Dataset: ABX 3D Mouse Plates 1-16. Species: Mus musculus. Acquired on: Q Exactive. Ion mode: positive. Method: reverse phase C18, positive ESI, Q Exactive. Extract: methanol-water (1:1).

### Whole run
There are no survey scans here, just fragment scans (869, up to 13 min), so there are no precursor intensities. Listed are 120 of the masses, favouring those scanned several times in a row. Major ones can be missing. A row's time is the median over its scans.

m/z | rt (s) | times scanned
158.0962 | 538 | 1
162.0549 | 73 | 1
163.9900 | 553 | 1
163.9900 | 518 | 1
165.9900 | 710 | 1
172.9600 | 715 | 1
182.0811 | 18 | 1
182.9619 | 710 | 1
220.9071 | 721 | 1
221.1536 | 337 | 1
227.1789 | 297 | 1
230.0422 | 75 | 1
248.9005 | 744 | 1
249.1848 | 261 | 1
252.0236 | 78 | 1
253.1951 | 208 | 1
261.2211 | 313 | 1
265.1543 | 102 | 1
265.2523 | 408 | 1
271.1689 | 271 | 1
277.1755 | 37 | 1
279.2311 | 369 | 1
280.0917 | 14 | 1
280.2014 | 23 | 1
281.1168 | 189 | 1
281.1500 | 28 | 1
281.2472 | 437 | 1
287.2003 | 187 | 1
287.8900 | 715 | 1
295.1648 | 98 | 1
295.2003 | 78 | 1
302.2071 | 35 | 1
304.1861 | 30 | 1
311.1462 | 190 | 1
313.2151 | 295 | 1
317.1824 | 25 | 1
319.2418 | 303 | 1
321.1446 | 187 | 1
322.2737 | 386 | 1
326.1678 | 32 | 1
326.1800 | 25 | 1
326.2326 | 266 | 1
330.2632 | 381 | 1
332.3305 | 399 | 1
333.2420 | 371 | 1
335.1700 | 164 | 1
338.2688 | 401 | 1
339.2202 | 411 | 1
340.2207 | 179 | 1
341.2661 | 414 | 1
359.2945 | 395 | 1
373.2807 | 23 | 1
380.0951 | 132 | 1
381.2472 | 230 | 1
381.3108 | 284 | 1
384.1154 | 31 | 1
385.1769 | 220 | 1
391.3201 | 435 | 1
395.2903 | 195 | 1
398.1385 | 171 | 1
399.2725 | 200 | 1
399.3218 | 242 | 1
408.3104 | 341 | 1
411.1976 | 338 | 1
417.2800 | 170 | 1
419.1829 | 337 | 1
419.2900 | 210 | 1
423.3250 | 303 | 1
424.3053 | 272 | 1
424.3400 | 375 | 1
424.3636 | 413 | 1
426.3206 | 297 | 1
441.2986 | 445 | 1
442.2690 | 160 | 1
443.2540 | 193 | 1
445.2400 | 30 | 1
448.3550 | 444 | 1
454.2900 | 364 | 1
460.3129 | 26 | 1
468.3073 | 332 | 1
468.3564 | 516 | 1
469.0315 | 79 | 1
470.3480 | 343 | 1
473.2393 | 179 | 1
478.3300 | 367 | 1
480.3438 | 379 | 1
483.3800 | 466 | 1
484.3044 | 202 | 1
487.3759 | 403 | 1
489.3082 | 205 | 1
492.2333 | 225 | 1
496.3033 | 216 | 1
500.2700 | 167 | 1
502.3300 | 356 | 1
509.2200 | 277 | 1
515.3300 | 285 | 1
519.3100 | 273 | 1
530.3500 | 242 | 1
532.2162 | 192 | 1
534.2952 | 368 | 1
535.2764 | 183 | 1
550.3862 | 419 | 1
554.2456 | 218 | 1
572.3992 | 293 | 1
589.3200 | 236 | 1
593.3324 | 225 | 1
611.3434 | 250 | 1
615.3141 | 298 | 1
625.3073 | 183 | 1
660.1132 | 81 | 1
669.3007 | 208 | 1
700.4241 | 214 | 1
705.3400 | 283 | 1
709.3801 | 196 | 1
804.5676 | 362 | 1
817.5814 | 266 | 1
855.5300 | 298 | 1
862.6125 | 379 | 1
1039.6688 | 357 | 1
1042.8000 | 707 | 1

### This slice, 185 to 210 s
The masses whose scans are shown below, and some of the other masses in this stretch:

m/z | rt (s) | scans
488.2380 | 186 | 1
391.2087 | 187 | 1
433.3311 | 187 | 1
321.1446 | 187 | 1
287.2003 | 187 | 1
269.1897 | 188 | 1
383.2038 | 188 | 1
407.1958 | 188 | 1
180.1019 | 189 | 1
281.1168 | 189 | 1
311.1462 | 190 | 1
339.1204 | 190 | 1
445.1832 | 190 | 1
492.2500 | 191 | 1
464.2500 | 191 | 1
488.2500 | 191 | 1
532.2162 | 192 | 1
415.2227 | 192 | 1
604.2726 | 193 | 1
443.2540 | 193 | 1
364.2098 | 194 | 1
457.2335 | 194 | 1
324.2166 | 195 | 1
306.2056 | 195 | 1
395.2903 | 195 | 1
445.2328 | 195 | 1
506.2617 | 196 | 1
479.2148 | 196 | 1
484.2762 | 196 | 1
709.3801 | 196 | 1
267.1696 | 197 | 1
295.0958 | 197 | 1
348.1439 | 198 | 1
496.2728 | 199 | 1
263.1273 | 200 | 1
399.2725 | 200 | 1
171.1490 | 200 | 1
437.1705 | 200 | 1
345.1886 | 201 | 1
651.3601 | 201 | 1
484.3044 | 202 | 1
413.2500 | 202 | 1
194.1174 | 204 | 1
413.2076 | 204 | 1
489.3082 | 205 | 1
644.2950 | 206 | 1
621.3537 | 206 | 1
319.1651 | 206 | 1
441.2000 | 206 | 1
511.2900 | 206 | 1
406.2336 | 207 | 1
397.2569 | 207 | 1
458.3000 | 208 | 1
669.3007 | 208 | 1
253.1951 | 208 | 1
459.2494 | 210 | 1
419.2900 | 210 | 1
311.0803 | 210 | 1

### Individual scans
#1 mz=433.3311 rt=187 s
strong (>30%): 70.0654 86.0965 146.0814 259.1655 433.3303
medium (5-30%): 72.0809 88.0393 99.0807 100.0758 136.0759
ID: By mass alone: 146.0814 C6H12NO3+, 136.0759 C8H10NO+, 100.0758 C5H10NO+, 99.0807 C6H11O+, 88.0393 C3H6NO2+, 86.0965 C5H12N+, 72.0809 C4H10N+, 70.0654 C4H8N+.

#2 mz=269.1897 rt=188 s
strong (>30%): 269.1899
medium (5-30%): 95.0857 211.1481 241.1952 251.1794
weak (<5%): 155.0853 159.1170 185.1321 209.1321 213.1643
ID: Ion formula C19H25O+; adduct and structure open. (p = 1.00).
Peak formulas, by exact mass:
- 95.0857 C7H11+ loss of C12H14O
- 155.0853 C12H11+ loss of C7H14O
- 159.1170 C12H15+ loss of C7H10O
- 185.1321 C14H17+ loss of C5H8O
- 209.1321 C16H17+ loss of C3H8O
- 211.1481 C16H19+ loss of C3H6O
- 213.1643 C16H21+ loss of C3H4O
- 241.1952 C18H25+ loss of CO
- 251.1794 C19H23+ loss of H2O
- 269.1899 precursor

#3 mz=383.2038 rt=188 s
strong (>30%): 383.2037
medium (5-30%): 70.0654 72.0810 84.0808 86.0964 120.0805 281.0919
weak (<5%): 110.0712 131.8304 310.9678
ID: By mass alone: 120.0805 C8H10N+, 110.0712 C5H8N3+, 86.0964 C5H12N+, 84.0808 C5H10N+, 72.0810 C4H10N+, 70.0654 C4H8N+. Ranked ion formulas (unconfirmed): C16H27N6O5+, score 0.12.

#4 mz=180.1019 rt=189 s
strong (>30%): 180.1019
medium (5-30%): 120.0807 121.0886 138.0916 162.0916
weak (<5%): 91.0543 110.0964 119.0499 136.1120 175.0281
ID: Ion formula C10H14NO2+; adduct and structure open. (p = 0.99).
Peak formulas, by exact mass:
- 91.0543 C7H7+ loss of C3H7NO2
- 110.0964 C7H12N+ loss of C3H2O2
- 119.0499 C8H7O+ loss of C2H7NO
- 120.0807 C8H10N+ loss of C2H4O2
- 121.0886 C8H11N+•
- 136.1120 C9H14N+ loss of CO2
- 138.0916 C8H12NO+ loss of C2H2O
- 162.0916 C10H12NO+ loss of H2O
- 180.1019 precursor

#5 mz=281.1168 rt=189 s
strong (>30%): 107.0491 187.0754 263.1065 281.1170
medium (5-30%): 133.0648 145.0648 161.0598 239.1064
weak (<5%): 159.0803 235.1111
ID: Ion formula C18H17O3+; adduct and structure open. (p = 1.00).
Peak formulas, by exact mass:
- 107.0491 C7H7O+ loss of C11H10O2
- 133.0648 C9H9O+ loss of C9H8O2
- 145.0648 C10H9O+ loss of C8H8O2
- 159.0803 C11H11O+ loss of C7H6O2
- 161.0598 C10H9O2+ loss of C8H8O
- 187.0754 C12H11O2+ loss of C6H6O
- 235.1111 C17H15O+ loss of CH2O2
- 239.1064 C16H15O2+ loss of C2H2O
- 263.1065 C18H15O2+ loss of H2O
- 281.1170 precursor

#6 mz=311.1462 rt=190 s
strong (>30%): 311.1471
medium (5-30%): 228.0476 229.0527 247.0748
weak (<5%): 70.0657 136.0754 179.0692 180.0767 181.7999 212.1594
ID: By mass alone: 70.0657 C4H8N+.

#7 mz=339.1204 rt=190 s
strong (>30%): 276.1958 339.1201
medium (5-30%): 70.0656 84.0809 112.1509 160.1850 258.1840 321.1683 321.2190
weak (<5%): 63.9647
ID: By mass alone: 84.0809 C5H10N+, 70.0656 C4H8N+.

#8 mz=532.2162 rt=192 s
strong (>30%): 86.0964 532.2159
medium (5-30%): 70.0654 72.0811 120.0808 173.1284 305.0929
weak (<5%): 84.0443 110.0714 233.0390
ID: By mass alone: 173.1284 C8H17N2O2+, 120.0808 C8H10N+, 110.0714 C5H8N3+, 86.0964 C5H12N+, 84.0443 C4H6NO+, 72.0811 C4H10N+, 70.0654 C4H8N+.

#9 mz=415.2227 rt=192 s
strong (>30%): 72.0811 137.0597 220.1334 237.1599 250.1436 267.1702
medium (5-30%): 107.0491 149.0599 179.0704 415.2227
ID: C23H31N2O5+; most likely C23H30N2O5 as [M+H]+. No structure assigned. (p = 0.98).
Ranked candidates for C23H30N2O5 [M+H]+:
- COc1cc(CCC(=O)NCCCCNC(=O)CCc2ccc(O)cc2)ccc1O (in silico), p=0.20
- something else, p=0.80
Peak formulas, by exact mass:
- 72.0811 C4H10N+
- 107.0491 C7H7O+
- 137.0597 C8H9O2+
- 149.0599 C9H9O2+
- 179.0704 C10H11O3+
- 220.1334 C13H18NO2+ loss of C10H13NO3
- 237.1599 C13H21N2O2+ loss of C10H10O3
- 250.1436 C14H20NO3+ loss of C9H11NO2
- 267.1702 C14H23N2O3+ loss of C9H8O2
- 415.2227 precursor

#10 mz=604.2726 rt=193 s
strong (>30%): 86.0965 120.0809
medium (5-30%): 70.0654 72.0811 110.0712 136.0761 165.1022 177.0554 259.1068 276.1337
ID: C32H38N5O7+; most likely C32H37N5O7 as [M+H]+. No structure assigned. (p = 0.99).
Ranked candidates for C32H37N5O7 [M+H]+:
- NC(=O)CCC(NC(=O)C(N)Cc1ccccc1)C(=O)NC(Cc1ccc(O)cc1)C(=O)NC(Cc1ccccc1)C(=O)O (in silico), p=0.22
- something else, p=0.78
Peak formulas, by exact mass:
- 70.0654 C4H8N+
- 72.0811 C4H10N+
- 86.0965 C5H12N+
- 110.0712 C5H8N3+
- 120.0809 C8H10N+
- 136.0761 C8H10NO+
- 165.1022 C9H13N2O+
- 177.0554 C10H9O3+
- 276.1337 C14H18N3O3+

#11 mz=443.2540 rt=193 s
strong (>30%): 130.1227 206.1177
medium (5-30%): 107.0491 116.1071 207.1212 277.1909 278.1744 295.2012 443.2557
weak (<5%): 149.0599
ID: C25H35N2O5+; most likely C25H34N2O5 as [M+H]+. No structure assigned. (p = 0.81).
Ranked candidates for C25H34N2O5 [M+H]+:
- O=C(CCc1ccc(O)cc1)NCCCN(CCCCO)C(=O)CCc1ccc(O)cc1 (in silico), p=0.18
- something else, p=0.82
Peak formulas, by exact mass:
- 107.0491 C7H7O+
- 116.1071 C6H14NO+
- 130.1227 C7H16NO+
- 149.0599 C9H9O2+
- 206.1177 C12H16NO2+
- 277.1909 C16H25N2O2+ loss of C9H10O3
- 278.1744 C16H24NO3+ loss of C9H11NO2
- 295.2012 C16H27N2O3+ loss of C9H8O2
- 443.2557 precursor

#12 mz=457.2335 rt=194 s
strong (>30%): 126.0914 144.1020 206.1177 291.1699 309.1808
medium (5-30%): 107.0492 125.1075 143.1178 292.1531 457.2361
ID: Tentative composition C25H33N2O6+. (p = 0.50).
Ranked candidates for C25H32N2O6 [M+H]+:
- O=C(O)CCCN(CCCNC(=O)CCc1ccc(O)cc1)C(=O)CCc1ccc(O)cc1 (in silico), p=0.12
- something else, p=0.88
Peak formulas, by exact mass:
- 107.0492 C7H7O+
- 125.1075 C7H13N2+
- 126.0914 C7H12NO+
- 143.1178 C7H15N2O+
- 144.1020 C7H14NO2+
- 206.1177 C12H16NO2+
- 291.1699 C16H23N2O3+ loss of C9H10O3
- 292.1531 C16H22NO4+ loss of C9H11NO2
- 309.1808 C16H25N2O4+ loss of C9H8O2
- 457.2361 precursor

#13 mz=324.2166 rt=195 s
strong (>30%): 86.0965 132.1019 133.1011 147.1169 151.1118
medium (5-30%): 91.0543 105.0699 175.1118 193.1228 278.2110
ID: Putatively JA-L-Ile (C18H29NO4, [M+H]+): CCC=CCC1C(=O)CCC1CC(=O)NC(C(=O)O)C(C)CC Stereochemistry is not determined.
Peak formulas, by exact mass:
- 86.0965 C5H12N+
- 91.0543 C7H7+
- 105.0699 C8H9+
- 132.1019 C6H14NO2+ loss of C12H16O2
- 133.1011 C10H13+ loss of C8H17NO4
- 147.1169 C11H15+ loss of C7H15NO4
- 151.1118 C10H15O+ loss of C8H15NO3
- 175.1118 C12H15O+ loss of C6H15NO3
- 193.1228 C12H17O2+ loss of C6H13NO2
- 278.2110 C17H28NO2+ loss of CH2O2

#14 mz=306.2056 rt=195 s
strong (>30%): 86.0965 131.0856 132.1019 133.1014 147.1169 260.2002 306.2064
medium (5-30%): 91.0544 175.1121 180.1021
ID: Elutes with scan 13, and the two masses fit one molecule, C18H29NO4, as [M+H]+ there and [M+H-H2O]+ here. So this ion is probably C18H28NO3+.
Peak formulas, by exact mass:
- 86.0965 C5H12N+
- 91.0544 C7H7+
- 131.0856 C10H11+ loss of C8H17NO3
- 132.1019 C6H14NO2+ loss of C12H14O
- 133.1014 C10H13+ loss of C8H15NO3
- 147.1169 C11H15+ loss of C7H13NO3
- 175.1121 C12H15O+ loss of C6H13NO2
- 180.1021 C10H14NO2+ loss of C8H14O
- 260.2002 C17H26NO+ loss of CH2O2
- 306.2064 precursor

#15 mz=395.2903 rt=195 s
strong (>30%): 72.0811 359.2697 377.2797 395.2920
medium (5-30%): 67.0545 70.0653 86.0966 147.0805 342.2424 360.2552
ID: C22H39N2O4+; most likely C22H38N2O4 as [M+H]+. No structure assigned. (p = 0.90).
Peak formulas, by exact mass:
- 67.0545 C5H7+
- 70.0653 C4H8N+
- 72.0811 C4H10N+
- 86.0966 C5H12N+
- 147.0805 C10H11O+
- 342.2424 C22H32NO2+ loss of 2 H2O + NH3
- 359.2697 C22H35N2O2+ loss of 2 H2O
- 377.2797 C22H37N2O3+ loss of H2O
- 395.2920 precursor

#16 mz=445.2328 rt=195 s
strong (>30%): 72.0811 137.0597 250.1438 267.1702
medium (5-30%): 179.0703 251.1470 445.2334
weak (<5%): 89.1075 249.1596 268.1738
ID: [M+H]+ of C24H32N2O6; best candidate, uncertain: JBIR-94, COc1cc(CCC(=O)NCCCCNC(=O)CCc2ccc(O)c(OC)c2)ccc1O. (p = 0.70).
Ranked candidates for C24H32N2O6 [M+H]+:
- JBIR-94, COc1cc(CCC(=O)NCCCCNC(=O)CCc2ccc(O)c(OC)c2)ccc1O, p=0.70
- something else, p=0.30
Peak formulas, by exact mass:
- 72.0811 C4H10N+
- 137.0597 C8H9O2+
- 179.0703 C10H11O3+
- 250.1438 C14H20NO3+ loss of C10H13NO3
- 267.1702 C14H23N2O3+ loss of C10H10O3
- 445.2334 precursor

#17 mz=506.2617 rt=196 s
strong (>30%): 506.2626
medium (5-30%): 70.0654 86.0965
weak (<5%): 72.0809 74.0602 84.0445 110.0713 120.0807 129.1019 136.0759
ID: Tentative composition C20H44NO11S+. This ion alone may not settle the call. (p = 0.61).
Peak formulas, by exact mass:
- 70.0654 C4H8N+
- 72.0809 C4H10N+
- 74.0602 C3H8NO+
- 84.0445 C4H6NO+
- 86.0965 C5H12N+
- 120.0807 C8H10N+
- 136.0759 C8H10NO+
- 506.2626 precursor

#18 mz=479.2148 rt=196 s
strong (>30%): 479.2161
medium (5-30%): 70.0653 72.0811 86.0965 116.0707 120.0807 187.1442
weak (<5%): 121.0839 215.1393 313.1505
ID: By mass alone: 120.0807 C8H10N+, 116.0707 C5H10NO2+, 86.0965 C5H12N+, 72.0811 C4H10N+, 70.0653 C4H8N+.

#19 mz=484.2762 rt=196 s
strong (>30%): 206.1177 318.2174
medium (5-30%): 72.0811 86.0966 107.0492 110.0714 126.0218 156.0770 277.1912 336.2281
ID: By mass alone: 156.0770 C6H10N3O2+, 110.0714 C5H8N3+, 107.0492 C7H7O+, 86.0966 C5H12N+, 72.0811 C4H10N+. Ranked ion formulas (unconfirmed): C22H38N5O7+, score 0.21.

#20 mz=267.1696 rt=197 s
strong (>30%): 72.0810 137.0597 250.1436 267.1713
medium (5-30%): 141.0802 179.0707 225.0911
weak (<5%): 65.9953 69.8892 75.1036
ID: Ion formula C14H23N2O3+; adduct and structure open. (p = 1.00). Likely class: Phenols.
Peak formulas, by exact mass:
- 72.0810 C4H10N+ loss of C10H13NO3
- 137.0597 C8H9O2+ loss of C6H14N2O
- 179.0707 C10H11O3+ loss of C4H12N2
- 250.1436 C14H20NO3+ loss of NH3
- 267.1713 precursor

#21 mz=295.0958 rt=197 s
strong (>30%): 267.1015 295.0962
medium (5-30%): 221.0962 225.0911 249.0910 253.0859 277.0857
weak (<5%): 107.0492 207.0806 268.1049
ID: Ion formula C18H15O4+; adduct and structure open. (p = 1.00).
Peak formulas, by exact mass:
- 107.0492 C7H7O+ loss of C11H8O3
- 207.0806 C15H11O+ loss of C3H4O3
- 221.0962 C16H13O+ loss of C2H2O3
- 225.0911 C15H13O2+ loss of C3H2O2
- 249.0910 C17H13O2+ loss of CH2O2
- 253.0859 C16H13O3+ loss of C2H2O
- 267.1015 C17H15O3+ loss of CO
- 277.0857 C18H13O3+ loss of H2O
- 295.0962 precursor

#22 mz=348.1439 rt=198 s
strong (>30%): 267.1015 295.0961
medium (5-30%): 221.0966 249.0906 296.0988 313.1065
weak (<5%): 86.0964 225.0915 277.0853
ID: Ion formula C18H22NO6+; adduct and structure open. (p = 0.99).
Peak formulas, by exact mass:
- 221.0966 C16H13O+
- 249.0906 C17H13O2+
- 267.1015 C17H15O3+
- 295.0961 C18H15O4+ loss of 2 H2O + NH3
- 313.1065 C18H17O5+ loss of H2O + NH3

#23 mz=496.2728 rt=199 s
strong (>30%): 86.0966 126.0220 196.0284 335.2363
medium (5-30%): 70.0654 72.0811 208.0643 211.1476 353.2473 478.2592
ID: Ion formula C26H42NO6S+; adduct and structure open. (p = 0.99).
Peak formulas, by exact mass:
- 70.0654 C4H8N+
- 72.0811 C4H10N+
- 86.0966 C5H12N+
- 126.0220 C2H8NO3S+
- 196.0284 C5H10NO5S+
- 208.0643 C7H14NO4S+
- 211.1476 C16H19+
- 335.2363 C24H31O+
- 353.2473 C24H33O2+

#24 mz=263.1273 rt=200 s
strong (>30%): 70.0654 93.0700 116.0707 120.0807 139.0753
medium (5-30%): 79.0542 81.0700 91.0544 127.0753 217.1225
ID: Mass differences fit CH2O2 to 217.1225. By mass alone: 127.0753 C7H11O2+, 120.0807 C8H10N+, 116.0707 C5H10NO2+, 93.0700 C7H9+, 91.0544 C7H7+, 81.0700 C6H9+, 79.0542 C6H7+, 70.0654 C4H8N+.

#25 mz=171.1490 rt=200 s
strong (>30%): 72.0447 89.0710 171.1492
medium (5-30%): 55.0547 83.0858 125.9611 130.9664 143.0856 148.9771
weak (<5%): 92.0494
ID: [M+H]+ of C9H18N2O; best candidate, uncertain: 3-Cyclohexyl-1,1-dimethylurea, CN(C)C(=O)NC1CCCCC1. (p = 0.55).
Ranked candidates for C9H18N2O [M+H]+:
- 3-Cyclohexyl-1,1-dimethylurea, CN(C)C(=O)NC1CCCCC1, p=0.55
- something else, p=0.45
Peak formulas, by exact mass:
- 55.0547 C4H7+ loss of C5H12N2O
- 72.0447 C3H6NO+ loss of C6H13N
- 83.0858 C6H11+ loss of C3H8N2O
- 89.0710 C3H9N2O+ loss of C6H10
- 171.1492 precursor

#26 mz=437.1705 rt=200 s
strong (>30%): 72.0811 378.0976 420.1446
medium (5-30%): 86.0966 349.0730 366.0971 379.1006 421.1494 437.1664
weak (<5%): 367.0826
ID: Tentative composition C24H25N2O6+. (p = 0.82).
Peak formulas, by exact mass:
- 72.0811 C4H10N+
- 86.0966 C5H12N+
- 366.0971 C20H16NO6+ loss of C4H9N
- 378.0976 C21H16NO6+ loss of C3H9N
- 420.1446 C24H22NO6+ loss of NH3
- 437.1664 precursor

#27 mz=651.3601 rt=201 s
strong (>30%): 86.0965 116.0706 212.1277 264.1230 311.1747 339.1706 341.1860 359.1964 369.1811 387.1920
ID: Tentative composition C32H51N4O10+. (p = 0.64).
Peak formulas, by exact mass:
- 86.0965 C5H12N+
- 116.0706 C5H10NO2+
- 212.1277 C11H18NO3+
- 264.1230 C14H18NO4+
- 311.1747 C19H23N2O2+
- 339.1706 C20H23N2O3+
- 341.1860 C20H25N2O3+
- 359.1964 C20H27N2O4+
- 369.1811 C21H25N2O4+
- 387.1920 C21H27N2O5+

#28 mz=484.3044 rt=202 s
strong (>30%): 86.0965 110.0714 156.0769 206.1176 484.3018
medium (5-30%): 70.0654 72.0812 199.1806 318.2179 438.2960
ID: By mass alone: 156.0769 C6H10N3O2+, 110.0714 C5H8N3+, 86.0965 C5H12N+, 72.0812 C4H10N+, 70.0654 C4H8N+.

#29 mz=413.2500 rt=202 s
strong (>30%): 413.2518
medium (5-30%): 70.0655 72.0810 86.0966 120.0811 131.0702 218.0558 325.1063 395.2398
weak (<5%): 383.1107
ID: Mass differences fit H2O to 395.2398. By mass alone: 131.0702 C6H11O3+, 120.0811 C8H10N+, 86.0966 C5H12N+, 72.0810 C4H10N+, 70.0655 C4H8N+.

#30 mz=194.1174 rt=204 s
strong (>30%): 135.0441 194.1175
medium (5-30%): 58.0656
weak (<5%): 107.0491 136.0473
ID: [M]+ of C11H16NO2; best candidate, uncertain: (4-carboxyphenyl)methyl-trimethylazanium, C[N+](C)(C)Cc1ccc(C(=O)O)cc1. (p = 0.58).
Ranked candidates for C11H16NO2 [M]+:
- (4-carboxyphenyl)methyl-trimethylazanium, C[N+](C)(C)Cc1ccc(C(=O)O)cc1, p=0.58
- (3-carboxyphenyl)methyl-trimethylazanium, C[N+](C)(C)Cc1cccc(C(=O)O)c1, p=0.06
- something else, p=0.36
Peak formulas, by exact mass:
- 58.0656 C3H8N+ loss of C8H8O2
- 107.0491 C7H7O+ loss of C4H9NO
- 135.0441 C8H7O2+ loss of C3H9N
- 194.1175 precursor

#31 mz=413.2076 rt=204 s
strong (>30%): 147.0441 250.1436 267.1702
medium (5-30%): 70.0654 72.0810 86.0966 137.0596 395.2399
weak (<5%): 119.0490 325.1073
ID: C23H29N2O5+; most likely C23H28N2O5 as [M+H]+. No structure assigned. This scan alone may not settle the call. (p = 0.71).
Ranked candidates for C23H28N2O5 [M+H]+:
- COc1cc(C=CC(=O)NCCCCNC(=O)CCc2ccc(O)cc2)ccc1O (in silico), p=0.12
- something else, p=0.88
Peak formulas, by exact mass:
- 70.0654 C4H8N+
- 72.0810 C4H10N+
- 86.0966 C5H12N+
- 119.0490 C8H7O+
- 137.0596 C8H9O2+
- 147.0441 C9H7O2+
- 250.1436 C14H20NO3+ loss of C9H9NO2
- 267.1702 C14H23N2O3+ loss of C9H6O2
- 325.1073 C19H17O5+ loss of C4H12N2

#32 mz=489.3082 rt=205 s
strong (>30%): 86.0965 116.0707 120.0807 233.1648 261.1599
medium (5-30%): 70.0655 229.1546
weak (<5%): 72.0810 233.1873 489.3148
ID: Ion formula C26H41N4O5+; adduct and structure open. (p = 1.00).
Peak formulas, by exact mass:
- 70.0655 C4H8N+
- 86.0965 C5H12N+
- 116.0707 C5H10NO2+
- 120.0807 C8H10N+
- 229.1546 C11H21N2O3+
- 233.1648 C14H21N2O+
- 261.1599 C15H21N2O2+

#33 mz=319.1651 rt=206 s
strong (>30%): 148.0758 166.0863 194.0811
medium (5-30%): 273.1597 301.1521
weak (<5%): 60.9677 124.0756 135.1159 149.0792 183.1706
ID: C17H23N2O4+; most likely C17H22N2O4 as [M+H]+. No structure assigned. (p = 0.95).
Peak formulas, by exact mass:
- 148.0758 C9H10NO+ loss of C8H13NO3
- 166.0863 C9H12NO2+ loss of C8H11NO2
- 194.0811 C10H12NO3+ loss of C7H11NO
- 273.1597 C16H21N2O2+ loss of CH2O2

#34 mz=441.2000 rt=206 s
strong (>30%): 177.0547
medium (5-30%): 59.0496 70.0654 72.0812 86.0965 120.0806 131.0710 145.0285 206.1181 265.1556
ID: Best structure, with high confidence: Diferuloyl putrescine, COc1cc(C=CC(=O)NCCCCNC(=O)C=Cc2ccc(O)c(OC)c2)ccc1O (C24H28N2O6, [M+H]+). (p = 0.91). Likely class: Cinnamic acids and derivatives.
Ranked candidates for C24H28N2O6 [M+H]+:
- Diferuloyl putrescine, COc1cc(C=CC(=O)NCCCCNC(=O)C=Cc2ccc(O)c(OC)c2)ccc1O, p=0.91
- something else, p=0.09
Peak formulas, by exact mass:
- 59.0496 C3H7O+
- 70.0654 C4H8N+
- 72.0812 C4H10N+
- 86.0965 C5H12N+
- 120.0806 C8H10N+
- 131.0710 C6H11O3+
- 145.0285 C9H5O2+
- 177.0547 C10H9O3+ feruloyl acylium
- 206.1181 C12H16NO2+
- 265.1556 C14H21N2O3+ from *NCCCCNC(=O)C=Cc1ccc(O)c(OC)c1

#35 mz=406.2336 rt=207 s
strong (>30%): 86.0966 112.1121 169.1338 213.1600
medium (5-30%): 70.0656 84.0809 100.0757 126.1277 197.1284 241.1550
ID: C21H32N3O5+; most likely C21H31N3O5 as [M+H]+. No structure assigned. (p = 0.94).
Peak formulas, by exact mass:
- 70.0656 C4H8N+
- 84.0809 C5H10N+
- 86.0966 C5H12N+
- 100.0757 C5H10NO+
- 112.1121 C7H14N+
- 126.1277 C8H16N+
- 169.1338 C9H17N2O+
- 197.1284 C10H17N2O2+
- 213.1600 C11H21N2O2+ loss of C10H11NO3
- 241.1550 C12H21N2O3+ loss of C9H11NO2

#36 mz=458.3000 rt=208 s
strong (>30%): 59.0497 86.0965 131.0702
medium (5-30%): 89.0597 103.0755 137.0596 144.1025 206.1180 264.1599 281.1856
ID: By mass alone: 144.1025 C7H14NO2+, 131.0702 C6H11O3+, 103.0755 C5H11O2+, 89.0597 C4H9O2+, 86.0965 C5H12N+, 59.0497 C3H7O+. Ranked ion formulas (unconfirmed): C26H40N3O4+, score 0.25.

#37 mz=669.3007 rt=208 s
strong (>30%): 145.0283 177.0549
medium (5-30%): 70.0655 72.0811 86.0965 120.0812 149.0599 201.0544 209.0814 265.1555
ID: Tentative composition C35H45N2O11+. This scan alone may not settle the call. (p = 0.76).
Peak formulas, by exact mass:
- 70.0655 C4H8N+
- 72.0811 C4H10N+
- 86.0965 C5H12N+
- 120.0812 C8H10N+
- 145.0283 C9H5O2+
- 149.0599 C9H9O2+
- 177.0549 C10H9O3+
- 201.0544 C12H9O3+
- 209.0814 C11H13O4+
- 265.1555 C14H21N2O3+

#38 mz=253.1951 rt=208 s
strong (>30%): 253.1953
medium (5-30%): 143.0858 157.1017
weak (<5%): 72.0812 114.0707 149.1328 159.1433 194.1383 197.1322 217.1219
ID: Tentative composition C19H25+. (p = 0.69).
Peak formulas, by exact mass:
- 143.0858 C11H11+ loss of C8H14
- 149.1328 C11H17+ loss of C8H8
- 157.1017 C12H13+ loss of C7H12
- 197.1322 C15H17+ loss of C4H8
- 253.1953 precursor

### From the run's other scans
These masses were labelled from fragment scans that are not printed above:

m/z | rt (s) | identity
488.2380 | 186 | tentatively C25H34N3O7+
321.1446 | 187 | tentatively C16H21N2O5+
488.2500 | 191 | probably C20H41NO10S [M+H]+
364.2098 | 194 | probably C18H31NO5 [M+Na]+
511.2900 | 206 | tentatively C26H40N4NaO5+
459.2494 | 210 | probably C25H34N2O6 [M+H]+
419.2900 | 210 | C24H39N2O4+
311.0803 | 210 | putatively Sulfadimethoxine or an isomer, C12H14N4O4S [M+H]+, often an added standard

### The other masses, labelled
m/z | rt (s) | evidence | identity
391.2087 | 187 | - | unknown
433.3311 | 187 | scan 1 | unknown
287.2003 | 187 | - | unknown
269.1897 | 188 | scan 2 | C19H25O+
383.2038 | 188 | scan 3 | unknown
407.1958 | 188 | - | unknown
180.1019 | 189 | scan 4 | C10H14NO2+
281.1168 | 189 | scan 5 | C18H17O3+
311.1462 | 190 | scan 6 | unknown
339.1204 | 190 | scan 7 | unknown
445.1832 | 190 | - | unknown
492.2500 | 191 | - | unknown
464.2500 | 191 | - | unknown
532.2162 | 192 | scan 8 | unknown
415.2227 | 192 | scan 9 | probably C23H30N2O5 [M+H]+
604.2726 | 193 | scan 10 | probably C32H37N5O7 [M+H]+
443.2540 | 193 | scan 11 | probably C25H34N2O5 [M+H]+
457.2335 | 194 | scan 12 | tentatively C25H33N2O6+
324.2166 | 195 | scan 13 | putatively JA-L-Ile or an isomer, C18H29NO4 [M+H]+
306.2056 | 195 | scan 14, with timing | probably [M+H-H2O]+ of the molecule that gives 324.2166 (putatively JA-L-Ile or an isomer)
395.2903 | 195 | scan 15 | probably C22H38N2O4 [M+H]+
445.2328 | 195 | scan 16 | tentatively JBIR-94, C24H32N2O6 [M+H]+
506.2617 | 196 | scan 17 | tentatively C20H44NO11S+
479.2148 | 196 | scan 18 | unknown
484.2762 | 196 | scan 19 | unknown
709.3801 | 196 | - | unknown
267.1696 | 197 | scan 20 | C14H23N2O3+
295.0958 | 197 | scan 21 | C18H15O4+
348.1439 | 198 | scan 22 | C18H22NO6+
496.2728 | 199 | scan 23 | C26H42NO6S+
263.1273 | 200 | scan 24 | unknown
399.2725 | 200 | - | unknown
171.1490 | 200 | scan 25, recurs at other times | tentatively 3-Cyclohexyl-1,1-dimethylurea, C9H18N2O [M+H]+ (perhaps background, or a peak's tail)
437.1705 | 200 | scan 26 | tentatively C24H25N2O6+
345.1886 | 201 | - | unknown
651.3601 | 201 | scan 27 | tentatively C32H51N4O10+
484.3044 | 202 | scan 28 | unknown
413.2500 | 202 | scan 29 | unknown
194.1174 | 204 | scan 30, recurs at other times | tentatively (4-carboxyphenyl)methyl-trimethylazanium, C11H16NO2 [M]+, usually a lab contaminant (perhaps background, or a peak's tail)
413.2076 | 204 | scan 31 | probably C23H28N2O5 [M+H]+
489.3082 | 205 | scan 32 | C26H41N4O5+
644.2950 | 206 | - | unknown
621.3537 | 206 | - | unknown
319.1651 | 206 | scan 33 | probably C17H22N2O4 [M+H]+
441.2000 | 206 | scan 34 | Diferuloyl putrescine, C24H28N2O6 [M+H]+
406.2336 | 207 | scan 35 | probably C21H31N3O5 [M+H]+
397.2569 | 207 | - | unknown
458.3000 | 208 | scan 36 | unknown
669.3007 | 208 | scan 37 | tentatively C35H45N2O11+
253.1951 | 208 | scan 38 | tentatively C19H25+

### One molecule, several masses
- At 195 s, 2 masses probably come from one molecule, putatively JA-L-Ile or an isomer (C18H29NO4): 324.2166 [M+H]+ and 306.2056 [M+H-H2O]+.